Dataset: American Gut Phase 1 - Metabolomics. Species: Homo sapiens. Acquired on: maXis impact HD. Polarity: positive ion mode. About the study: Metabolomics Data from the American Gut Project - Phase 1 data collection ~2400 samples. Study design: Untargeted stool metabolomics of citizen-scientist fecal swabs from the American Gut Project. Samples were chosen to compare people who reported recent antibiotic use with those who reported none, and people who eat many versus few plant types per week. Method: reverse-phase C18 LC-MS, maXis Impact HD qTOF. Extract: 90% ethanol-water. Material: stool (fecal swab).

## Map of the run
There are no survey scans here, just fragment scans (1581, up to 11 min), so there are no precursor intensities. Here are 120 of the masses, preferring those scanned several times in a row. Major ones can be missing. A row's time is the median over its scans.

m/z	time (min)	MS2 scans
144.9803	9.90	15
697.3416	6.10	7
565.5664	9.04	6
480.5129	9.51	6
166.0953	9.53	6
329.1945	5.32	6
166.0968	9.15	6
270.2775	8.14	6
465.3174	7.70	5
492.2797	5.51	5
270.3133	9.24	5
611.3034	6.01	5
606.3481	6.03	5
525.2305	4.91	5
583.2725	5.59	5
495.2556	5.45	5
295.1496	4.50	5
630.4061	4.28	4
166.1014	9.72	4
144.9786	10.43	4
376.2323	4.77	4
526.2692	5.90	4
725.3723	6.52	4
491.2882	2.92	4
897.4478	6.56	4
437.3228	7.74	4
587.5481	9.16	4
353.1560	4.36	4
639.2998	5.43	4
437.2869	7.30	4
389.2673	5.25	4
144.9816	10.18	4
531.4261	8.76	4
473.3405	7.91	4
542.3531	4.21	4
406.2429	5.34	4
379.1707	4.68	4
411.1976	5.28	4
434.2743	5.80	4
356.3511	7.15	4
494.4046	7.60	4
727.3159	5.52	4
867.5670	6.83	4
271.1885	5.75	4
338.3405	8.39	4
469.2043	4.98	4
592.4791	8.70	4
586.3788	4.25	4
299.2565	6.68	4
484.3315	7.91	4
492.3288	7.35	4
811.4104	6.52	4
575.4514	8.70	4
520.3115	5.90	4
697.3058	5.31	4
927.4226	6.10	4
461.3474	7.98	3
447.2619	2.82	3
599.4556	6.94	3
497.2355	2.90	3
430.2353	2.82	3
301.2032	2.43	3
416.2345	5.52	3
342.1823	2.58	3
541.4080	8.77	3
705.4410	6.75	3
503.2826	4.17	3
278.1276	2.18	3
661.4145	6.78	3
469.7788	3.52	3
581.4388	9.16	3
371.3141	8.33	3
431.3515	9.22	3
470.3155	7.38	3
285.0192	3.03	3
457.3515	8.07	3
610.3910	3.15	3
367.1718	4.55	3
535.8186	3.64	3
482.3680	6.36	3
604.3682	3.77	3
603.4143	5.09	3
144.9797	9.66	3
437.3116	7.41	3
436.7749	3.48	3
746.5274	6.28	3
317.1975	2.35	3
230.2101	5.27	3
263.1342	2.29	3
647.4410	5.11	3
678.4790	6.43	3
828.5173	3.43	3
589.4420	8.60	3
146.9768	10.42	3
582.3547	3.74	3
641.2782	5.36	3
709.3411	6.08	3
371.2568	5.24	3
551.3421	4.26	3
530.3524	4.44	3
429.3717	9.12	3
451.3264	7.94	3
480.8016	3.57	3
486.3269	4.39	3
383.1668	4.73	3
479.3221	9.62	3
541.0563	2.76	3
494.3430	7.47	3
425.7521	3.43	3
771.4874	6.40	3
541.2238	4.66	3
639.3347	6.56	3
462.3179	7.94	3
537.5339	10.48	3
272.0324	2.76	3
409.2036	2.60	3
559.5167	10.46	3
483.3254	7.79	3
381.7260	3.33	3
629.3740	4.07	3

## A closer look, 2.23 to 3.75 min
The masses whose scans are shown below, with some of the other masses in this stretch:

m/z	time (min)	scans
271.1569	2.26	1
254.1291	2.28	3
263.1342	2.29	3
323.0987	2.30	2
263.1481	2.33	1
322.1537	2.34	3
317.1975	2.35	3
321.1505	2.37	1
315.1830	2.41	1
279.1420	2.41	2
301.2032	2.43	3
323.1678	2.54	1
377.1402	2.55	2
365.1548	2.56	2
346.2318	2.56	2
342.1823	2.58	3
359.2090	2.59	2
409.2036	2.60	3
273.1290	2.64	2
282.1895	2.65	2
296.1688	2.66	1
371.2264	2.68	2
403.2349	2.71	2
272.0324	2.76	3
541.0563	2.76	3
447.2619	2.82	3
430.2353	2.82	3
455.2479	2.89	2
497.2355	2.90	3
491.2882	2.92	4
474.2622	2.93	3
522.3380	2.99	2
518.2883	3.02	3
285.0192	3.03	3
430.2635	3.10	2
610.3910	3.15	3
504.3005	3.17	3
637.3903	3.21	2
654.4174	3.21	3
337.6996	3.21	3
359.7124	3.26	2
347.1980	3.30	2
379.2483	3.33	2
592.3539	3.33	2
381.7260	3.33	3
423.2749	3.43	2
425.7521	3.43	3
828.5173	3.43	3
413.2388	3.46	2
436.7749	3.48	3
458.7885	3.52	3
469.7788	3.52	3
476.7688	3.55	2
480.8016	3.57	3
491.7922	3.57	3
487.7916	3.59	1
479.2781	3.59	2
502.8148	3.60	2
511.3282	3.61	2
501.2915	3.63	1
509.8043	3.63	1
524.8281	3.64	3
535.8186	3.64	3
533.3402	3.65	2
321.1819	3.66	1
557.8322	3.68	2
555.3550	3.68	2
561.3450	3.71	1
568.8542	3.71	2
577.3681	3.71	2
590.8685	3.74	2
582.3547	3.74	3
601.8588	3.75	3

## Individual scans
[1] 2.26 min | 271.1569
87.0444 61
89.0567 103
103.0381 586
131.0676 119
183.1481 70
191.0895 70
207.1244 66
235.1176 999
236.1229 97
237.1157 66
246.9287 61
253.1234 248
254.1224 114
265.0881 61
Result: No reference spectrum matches. Formula: undetermined.

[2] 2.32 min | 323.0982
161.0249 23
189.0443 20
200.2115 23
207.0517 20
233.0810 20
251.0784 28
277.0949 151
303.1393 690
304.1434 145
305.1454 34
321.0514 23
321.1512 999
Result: Best ion formula, uncertain: C16H16N2NaO4+. A better scan would help confirm this. Much of the strong signal is not assigned to this ion.

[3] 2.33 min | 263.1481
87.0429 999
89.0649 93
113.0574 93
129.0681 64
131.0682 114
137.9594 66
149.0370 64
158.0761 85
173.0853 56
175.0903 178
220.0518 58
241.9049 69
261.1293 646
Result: Best ion formula, uncertain: C12H23O6+. A better scan would help confirm this.
Fragment ions: 87.0429: C4H7O2+

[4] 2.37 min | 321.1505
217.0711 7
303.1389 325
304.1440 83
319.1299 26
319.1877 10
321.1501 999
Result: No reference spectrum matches. Candidate ion formulas, none certain: C18H25O3S+ 0.09. Precursor loses H2O to 303.1389.

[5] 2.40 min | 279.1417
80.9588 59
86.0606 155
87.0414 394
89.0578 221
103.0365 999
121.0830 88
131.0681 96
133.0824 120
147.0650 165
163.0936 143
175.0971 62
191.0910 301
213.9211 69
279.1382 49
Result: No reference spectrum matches. Formula: undetermined. By mass alone: 86.0606 C4H8NO+.

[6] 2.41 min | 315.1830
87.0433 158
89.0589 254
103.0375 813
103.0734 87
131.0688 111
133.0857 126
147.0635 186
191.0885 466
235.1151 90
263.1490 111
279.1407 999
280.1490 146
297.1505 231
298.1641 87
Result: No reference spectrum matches. Formula: undetermined. By mass alone: 89.0589 C4H9O2+, 87.0433 C4H7O2+.

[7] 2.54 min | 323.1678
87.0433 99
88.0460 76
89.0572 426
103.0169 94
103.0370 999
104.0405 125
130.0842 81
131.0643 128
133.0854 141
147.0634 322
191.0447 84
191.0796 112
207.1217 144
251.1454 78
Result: Best ion formula, uncertain: C14H27O8+. A better scan would help confirm this. Much of the strong signal is not assigned to this ion.

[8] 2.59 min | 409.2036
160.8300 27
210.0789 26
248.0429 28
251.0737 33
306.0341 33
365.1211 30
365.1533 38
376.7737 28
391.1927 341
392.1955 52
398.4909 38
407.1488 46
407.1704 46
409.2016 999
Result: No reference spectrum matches. Candidate ion formulas, none certain: C23H26FN4O2+ 0.30. Precursor loses H2O to 391.1927.

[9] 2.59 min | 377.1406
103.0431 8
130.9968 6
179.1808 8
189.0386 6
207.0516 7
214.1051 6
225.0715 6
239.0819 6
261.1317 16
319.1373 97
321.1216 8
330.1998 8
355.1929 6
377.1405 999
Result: Best ion formula, uncertain: C14H26NaO10+. A better scan would help confirm this.
Fragment ions: 130.9968: C4H3O5+; 189.0386: C7H9O6+; 377.1405: precursor

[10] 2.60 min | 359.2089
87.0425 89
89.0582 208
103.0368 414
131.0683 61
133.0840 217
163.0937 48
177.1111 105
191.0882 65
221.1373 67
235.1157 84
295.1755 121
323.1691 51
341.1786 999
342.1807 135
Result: Reads as magnesium adduct ion (MgC17H35O4S+).

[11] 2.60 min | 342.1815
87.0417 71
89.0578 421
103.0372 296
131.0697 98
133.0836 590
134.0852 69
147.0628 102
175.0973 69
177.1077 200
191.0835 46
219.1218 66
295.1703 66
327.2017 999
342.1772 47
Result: Reads as magnesium adduct ion (MgC18H28N3S+).

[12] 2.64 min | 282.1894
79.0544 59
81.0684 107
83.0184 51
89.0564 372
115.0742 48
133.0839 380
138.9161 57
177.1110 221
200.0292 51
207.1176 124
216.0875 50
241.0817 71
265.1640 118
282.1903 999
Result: Best ion formula, uncertain: C12H28NO6+. A better scan would help confirm this.

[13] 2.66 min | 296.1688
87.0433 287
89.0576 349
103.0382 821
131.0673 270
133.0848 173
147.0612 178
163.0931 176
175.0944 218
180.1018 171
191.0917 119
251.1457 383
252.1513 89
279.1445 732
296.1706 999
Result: Best ion formula, uncertain: C12H26NO7+. A better scan would help confirm this.
Fragment ions: 87.0433: C4H7O2+; 103.0382: C4H7O3+; 180.1018: C10H14NO2+; 191.0917: C8H15O5+; 279.1445: C12H23O7+ loss of NH3; 296.1706: precursor

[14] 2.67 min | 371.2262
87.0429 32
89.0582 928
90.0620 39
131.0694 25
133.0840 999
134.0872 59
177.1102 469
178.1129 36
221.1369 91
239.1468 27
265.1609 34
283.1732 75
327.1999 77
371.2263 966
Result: Composition C16H35O9+; not identified further. A better scan would help confirm this. Much of the strong signal is not assigned to this ion.

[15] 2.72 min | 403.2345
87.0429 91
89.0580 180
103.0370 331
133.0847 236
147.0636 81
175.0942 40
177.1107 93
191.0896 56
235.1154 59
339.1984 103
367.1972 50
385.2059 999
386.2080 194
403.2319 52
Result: Reads as magnesium adduct ion (MgC14H36N4O6Na+).

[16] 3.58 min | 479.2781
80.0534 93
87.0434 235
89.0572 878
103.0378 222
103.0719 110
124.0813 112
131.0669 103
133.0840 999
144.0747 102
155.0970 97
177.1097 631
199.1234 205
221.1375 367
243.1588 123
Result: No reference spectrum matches. Formula: undetermined. By mass alone: 103.0378 C4H7O3+, 87.0434 C4H7O2+.

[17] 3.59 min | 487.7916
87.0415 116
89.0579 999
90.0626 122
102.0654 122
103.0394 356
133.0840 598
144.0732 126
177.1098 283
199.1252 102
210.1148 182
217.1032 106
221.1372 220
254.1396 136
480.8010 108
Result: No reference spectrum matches. Formula: undetermined. By mass alone: 103.0394 C4H7O3+, 102.0654 C3H8N3O+.

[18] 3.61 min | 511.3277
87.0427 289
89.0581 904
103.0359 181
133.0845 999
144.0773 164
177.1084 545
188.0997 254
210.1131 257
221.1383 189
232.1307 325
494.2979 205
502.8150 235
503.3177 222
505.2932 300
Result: Best ion formula, uncertain: C28H47O8+. A better scan would help confirm this. Much of the strong signal is not assigned to this ion.

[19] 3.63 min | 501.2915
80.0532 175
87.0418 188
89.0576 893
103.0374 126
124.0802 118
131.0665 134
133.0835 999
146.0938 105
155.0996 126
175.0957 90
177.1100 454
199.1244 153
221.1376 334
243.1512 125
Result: Best ion formula, uncertain: C22H45O12+. A better scan would help confirm this. Much of the strong signal is not assigned to this ion.

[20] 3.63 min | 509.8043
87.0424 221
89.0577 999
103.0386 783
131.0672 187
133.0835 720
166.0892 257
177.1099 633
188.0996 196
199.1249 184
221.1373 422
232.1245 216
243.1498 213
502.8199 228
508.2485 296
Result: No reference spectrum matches. Formula: undetermined. By mass alone: 103.0386 C4H7O3+.

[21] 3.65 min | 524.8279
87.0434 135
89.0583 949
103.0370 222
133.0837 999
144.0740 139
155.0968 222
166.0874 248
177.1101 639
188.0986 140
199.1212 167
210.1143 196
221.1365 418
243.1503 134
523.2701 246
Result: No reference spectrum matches. Formula: undetermined. By mass alone: 87.0434 C4H7O2+.

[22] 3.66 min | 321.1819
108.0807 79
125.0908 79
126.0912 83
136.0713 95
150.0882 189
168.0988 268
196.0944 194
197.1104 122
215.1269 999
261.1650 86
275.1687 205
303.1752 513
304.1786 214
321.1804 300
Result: Ion C17H25N2O4+, likely [M+H]+ of C17H24N2O4; structure open. A better scan would help confirm this.
Fragment ions: 108.0807: C7H10N+; 126.0912: C7H12NO+; 215.1269: C11H19O4+; 321.1804: precursor

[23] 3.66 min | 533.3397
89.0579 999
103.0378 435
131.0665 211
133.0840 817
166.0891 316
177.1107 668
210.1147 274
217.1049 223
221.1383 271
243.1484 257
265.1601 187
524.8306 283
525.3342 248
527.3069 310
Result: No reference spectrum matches. Formula: undetermined. By mass alone: 103.0378 C4H7O3+.

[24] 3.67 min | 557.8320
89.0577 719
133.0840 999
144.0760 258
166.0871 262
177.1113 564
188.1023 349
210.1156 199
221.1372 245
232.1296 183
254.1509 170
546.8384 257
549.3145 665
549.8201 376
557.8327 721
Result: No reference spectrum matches. Formula: undetermined. By mass alone: 144.0760 C5H10N3O2+.

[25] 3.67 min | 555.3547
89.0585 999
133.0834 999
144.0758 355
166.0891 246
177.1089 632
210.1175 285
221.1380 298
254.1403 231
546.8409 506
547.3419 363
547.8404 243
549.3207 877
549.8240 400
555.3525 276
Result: Best ion formula, uncertain: C30H51O9+. A better scan would help confirm this. Much of the strong signal is not assigned to this ion.

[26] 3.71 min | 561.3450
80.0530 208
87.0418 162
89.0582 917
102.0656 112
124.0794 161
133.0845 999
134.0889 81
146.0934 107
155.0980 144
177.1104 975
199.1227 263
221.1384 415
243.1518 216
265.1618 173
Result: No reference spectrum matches. Formula: undetermined. By mass alone: 102.0656 C3H8N3O+.

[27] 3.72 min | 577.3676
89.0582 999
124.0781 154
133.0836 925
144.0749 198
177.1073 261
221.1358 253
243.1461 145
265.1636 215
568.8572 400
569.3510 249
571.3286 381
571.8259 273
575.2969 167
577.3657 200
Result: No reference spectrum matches. Formula: undetermined.

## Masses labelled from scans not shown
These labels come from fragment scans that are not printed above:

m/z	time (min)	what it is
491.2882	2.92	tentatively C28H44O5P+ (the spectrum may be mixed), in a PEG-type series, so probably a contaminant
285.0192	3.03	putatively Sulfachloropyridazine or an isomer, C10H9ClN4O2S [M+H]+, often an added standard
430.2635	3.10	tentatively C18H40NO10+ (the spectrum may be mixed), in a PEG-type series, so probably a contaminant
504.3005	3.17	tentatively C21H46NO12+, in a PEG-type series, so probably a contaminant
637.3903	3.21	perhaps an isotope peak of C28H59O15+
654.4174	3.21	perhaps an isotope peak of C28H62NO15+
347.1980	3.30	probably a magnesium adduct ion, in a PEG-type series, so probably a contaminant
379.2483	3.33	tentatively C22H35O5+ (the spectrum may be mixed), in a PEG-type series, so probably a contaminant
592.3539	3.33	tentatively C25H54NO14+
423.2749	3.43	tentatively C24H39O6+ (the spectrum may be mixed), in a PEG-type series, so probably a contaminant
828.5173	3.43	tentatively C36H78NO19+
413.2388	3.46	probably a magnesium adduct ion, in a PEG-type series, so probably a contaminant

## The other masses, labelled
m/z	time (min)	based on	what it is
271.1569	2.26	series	likely a PEG-type polymer or detergent, in a series 44.026 Da apart in neutral mass
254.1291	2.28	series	likely a PEG-type polymer or detergent, in a series 44.026 Da apart in neutral mass
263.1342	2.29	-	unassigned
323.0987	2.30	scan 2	tentatively C16H16N2NaO4+ (the spectrum may be mixed)
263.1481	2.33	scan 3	tentatively C12H23O6+
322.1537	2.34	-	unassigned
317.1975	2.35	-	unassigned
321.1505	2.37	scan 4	unassigned
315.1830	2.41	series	likely a PEG-type polymer or detergent, in a series 44.026 Da apart in neutral mass
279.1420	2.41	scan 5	unassigned
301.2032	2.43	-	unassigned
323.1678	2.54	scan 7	tentatively C14H27O8+ (the spectrum may be mixed)
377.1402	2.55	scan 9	tentatively C14H26NaO10+
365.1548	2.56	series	likely a PEG-type polymer or detergent, in a series 44.026 Da apart in neutral mass
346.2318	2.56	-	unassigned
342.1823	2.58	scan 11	probably a magnesium adduct ion, in a PEG-type series, so probably a contaminant
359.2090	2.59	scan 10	probably a magnesium adduct ion, in a PEG-type series, so probably a contaminant
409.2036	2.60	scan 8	unassigned
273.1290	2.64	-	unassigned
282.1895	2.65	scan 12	tentatively C12H28NO6+
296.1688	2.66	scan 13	tentatively C12H26NO7+
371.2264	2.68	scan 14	probably C16H35O9+ (the spectrum may be mixed)
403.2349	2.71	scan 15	probably a magnesium adduct ion, in a PEG-type series, so probably a contaminant
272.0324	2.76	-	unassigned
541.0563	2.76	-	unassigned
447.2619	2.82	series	likely a PEG-type polymer or detergent, in a series 44.026 Da apart in neutral mass
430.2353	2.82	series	likely a PEG-type polymer or detergent, in a series 44.026 Da apart in neutral mass
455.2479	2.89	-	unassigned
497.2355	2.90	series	likely a PEG-type polymer or detergent, in a series 44.026 Da apart in neutral mass
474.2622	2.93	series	likely a PEG-type polymer or detergent, in a series 44.026 Da apart in neutral mass
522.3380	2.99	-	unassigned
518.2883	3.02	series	likely a PEG-type polymer or detergent, in a series 44.026 Da apart in neutral mass
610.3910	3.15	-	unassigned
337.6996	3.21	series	likely a PEG-type polymer or detergent, in a series 44.026 Da apart in neutral mass
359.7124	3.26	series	likely a PEG-type polymer or detergent, in a series 44.026 Da apart in neutral mass
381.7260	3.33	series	likely a PEG-type polymer or detergent, in a series 44.026 Da apart in neutral mass
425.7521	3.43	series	likely a PEG-type polymer or detergent, in a series 44.026 Da apart in neutral mass
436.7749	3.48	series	likely a PEG-type polymer or detergent, in a series 44.026 Da apart in neutral mass
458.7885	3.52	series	likely a PEG-type polymer or detergent, in a series 44.026 Da apart in neutral mass
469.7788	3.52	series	likely a PEG-type polymer or detergent, in a series 44.026 Da apart in neutral mass
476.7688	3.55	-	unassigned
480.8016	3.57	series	likely a PEG-type polymer or detergent, in a series 44.026 Da apart in neutral mass
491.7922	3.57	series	likely a PEG-type polymer or detergent, in a series 44.026 Da apart in neutral mass
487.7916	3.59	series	likely a PEG-type polymer or detergent, in a series 44.026 Da apart in neutral mass
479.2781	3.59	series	likely a PEG-type polymer or detergent, in a series 44.026 Da apart in neutral mass
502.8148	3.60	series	likely a PEG-type polymer or detergent, in a series 44.026 Da apart in neutral mass
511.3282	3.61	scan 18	tentatively C28H47O8+ (the spectrum may be mixed), in a PEG-type series, so probably a contaminant
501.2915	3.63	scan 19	tentatively C22H45O12+ (the spectrum may be mixed), in a PEG-type series, so probably a contaminant
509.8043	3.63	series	likely a PEG-type polymer or detergent, in a series 44.026 Da apart in neutral mass
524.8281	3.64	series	likely a PEG-type polymer or detergent, in a series 44.026 Da apart in neutral mass
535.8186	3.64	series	likely a PEG-type polymer or detergent, in a series 44.026 Da apart in neutral mass
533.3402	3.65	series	likely a PEG-type polymer or detergent, in a series 44.026 Da apart in neutral mass
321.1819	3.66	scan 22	probably C17H24N2O4 [M+H]+
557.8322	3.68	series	likely a PEG-type polymer or detergent, in a series 44.026 Da apart in neutral mass
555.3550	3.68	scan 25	tentatively C30H51O9+ (the spectrum may be mixed), in a PEG-type series, so probably a contaminant
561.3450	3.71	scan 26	unassigned
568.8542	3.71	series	likely a PEG-type polymer or detergent, in a series 44.026 Da apart in neutral mass
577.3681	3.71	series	likely a PEG-type polymer or detergent, in a series 44.026 Da apart in neutral mass
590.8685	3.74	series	likely a PEG-type polymer or detergent, in a series 44.026 Da apart in neutral mass
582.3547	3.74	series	likely a PEG-type polymer or detergent, in a series 44.026 Da apart in neutral mass
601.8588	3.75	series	likely a PEG-type polymer or detergent, in a series 44.026 Da apart in neutral mass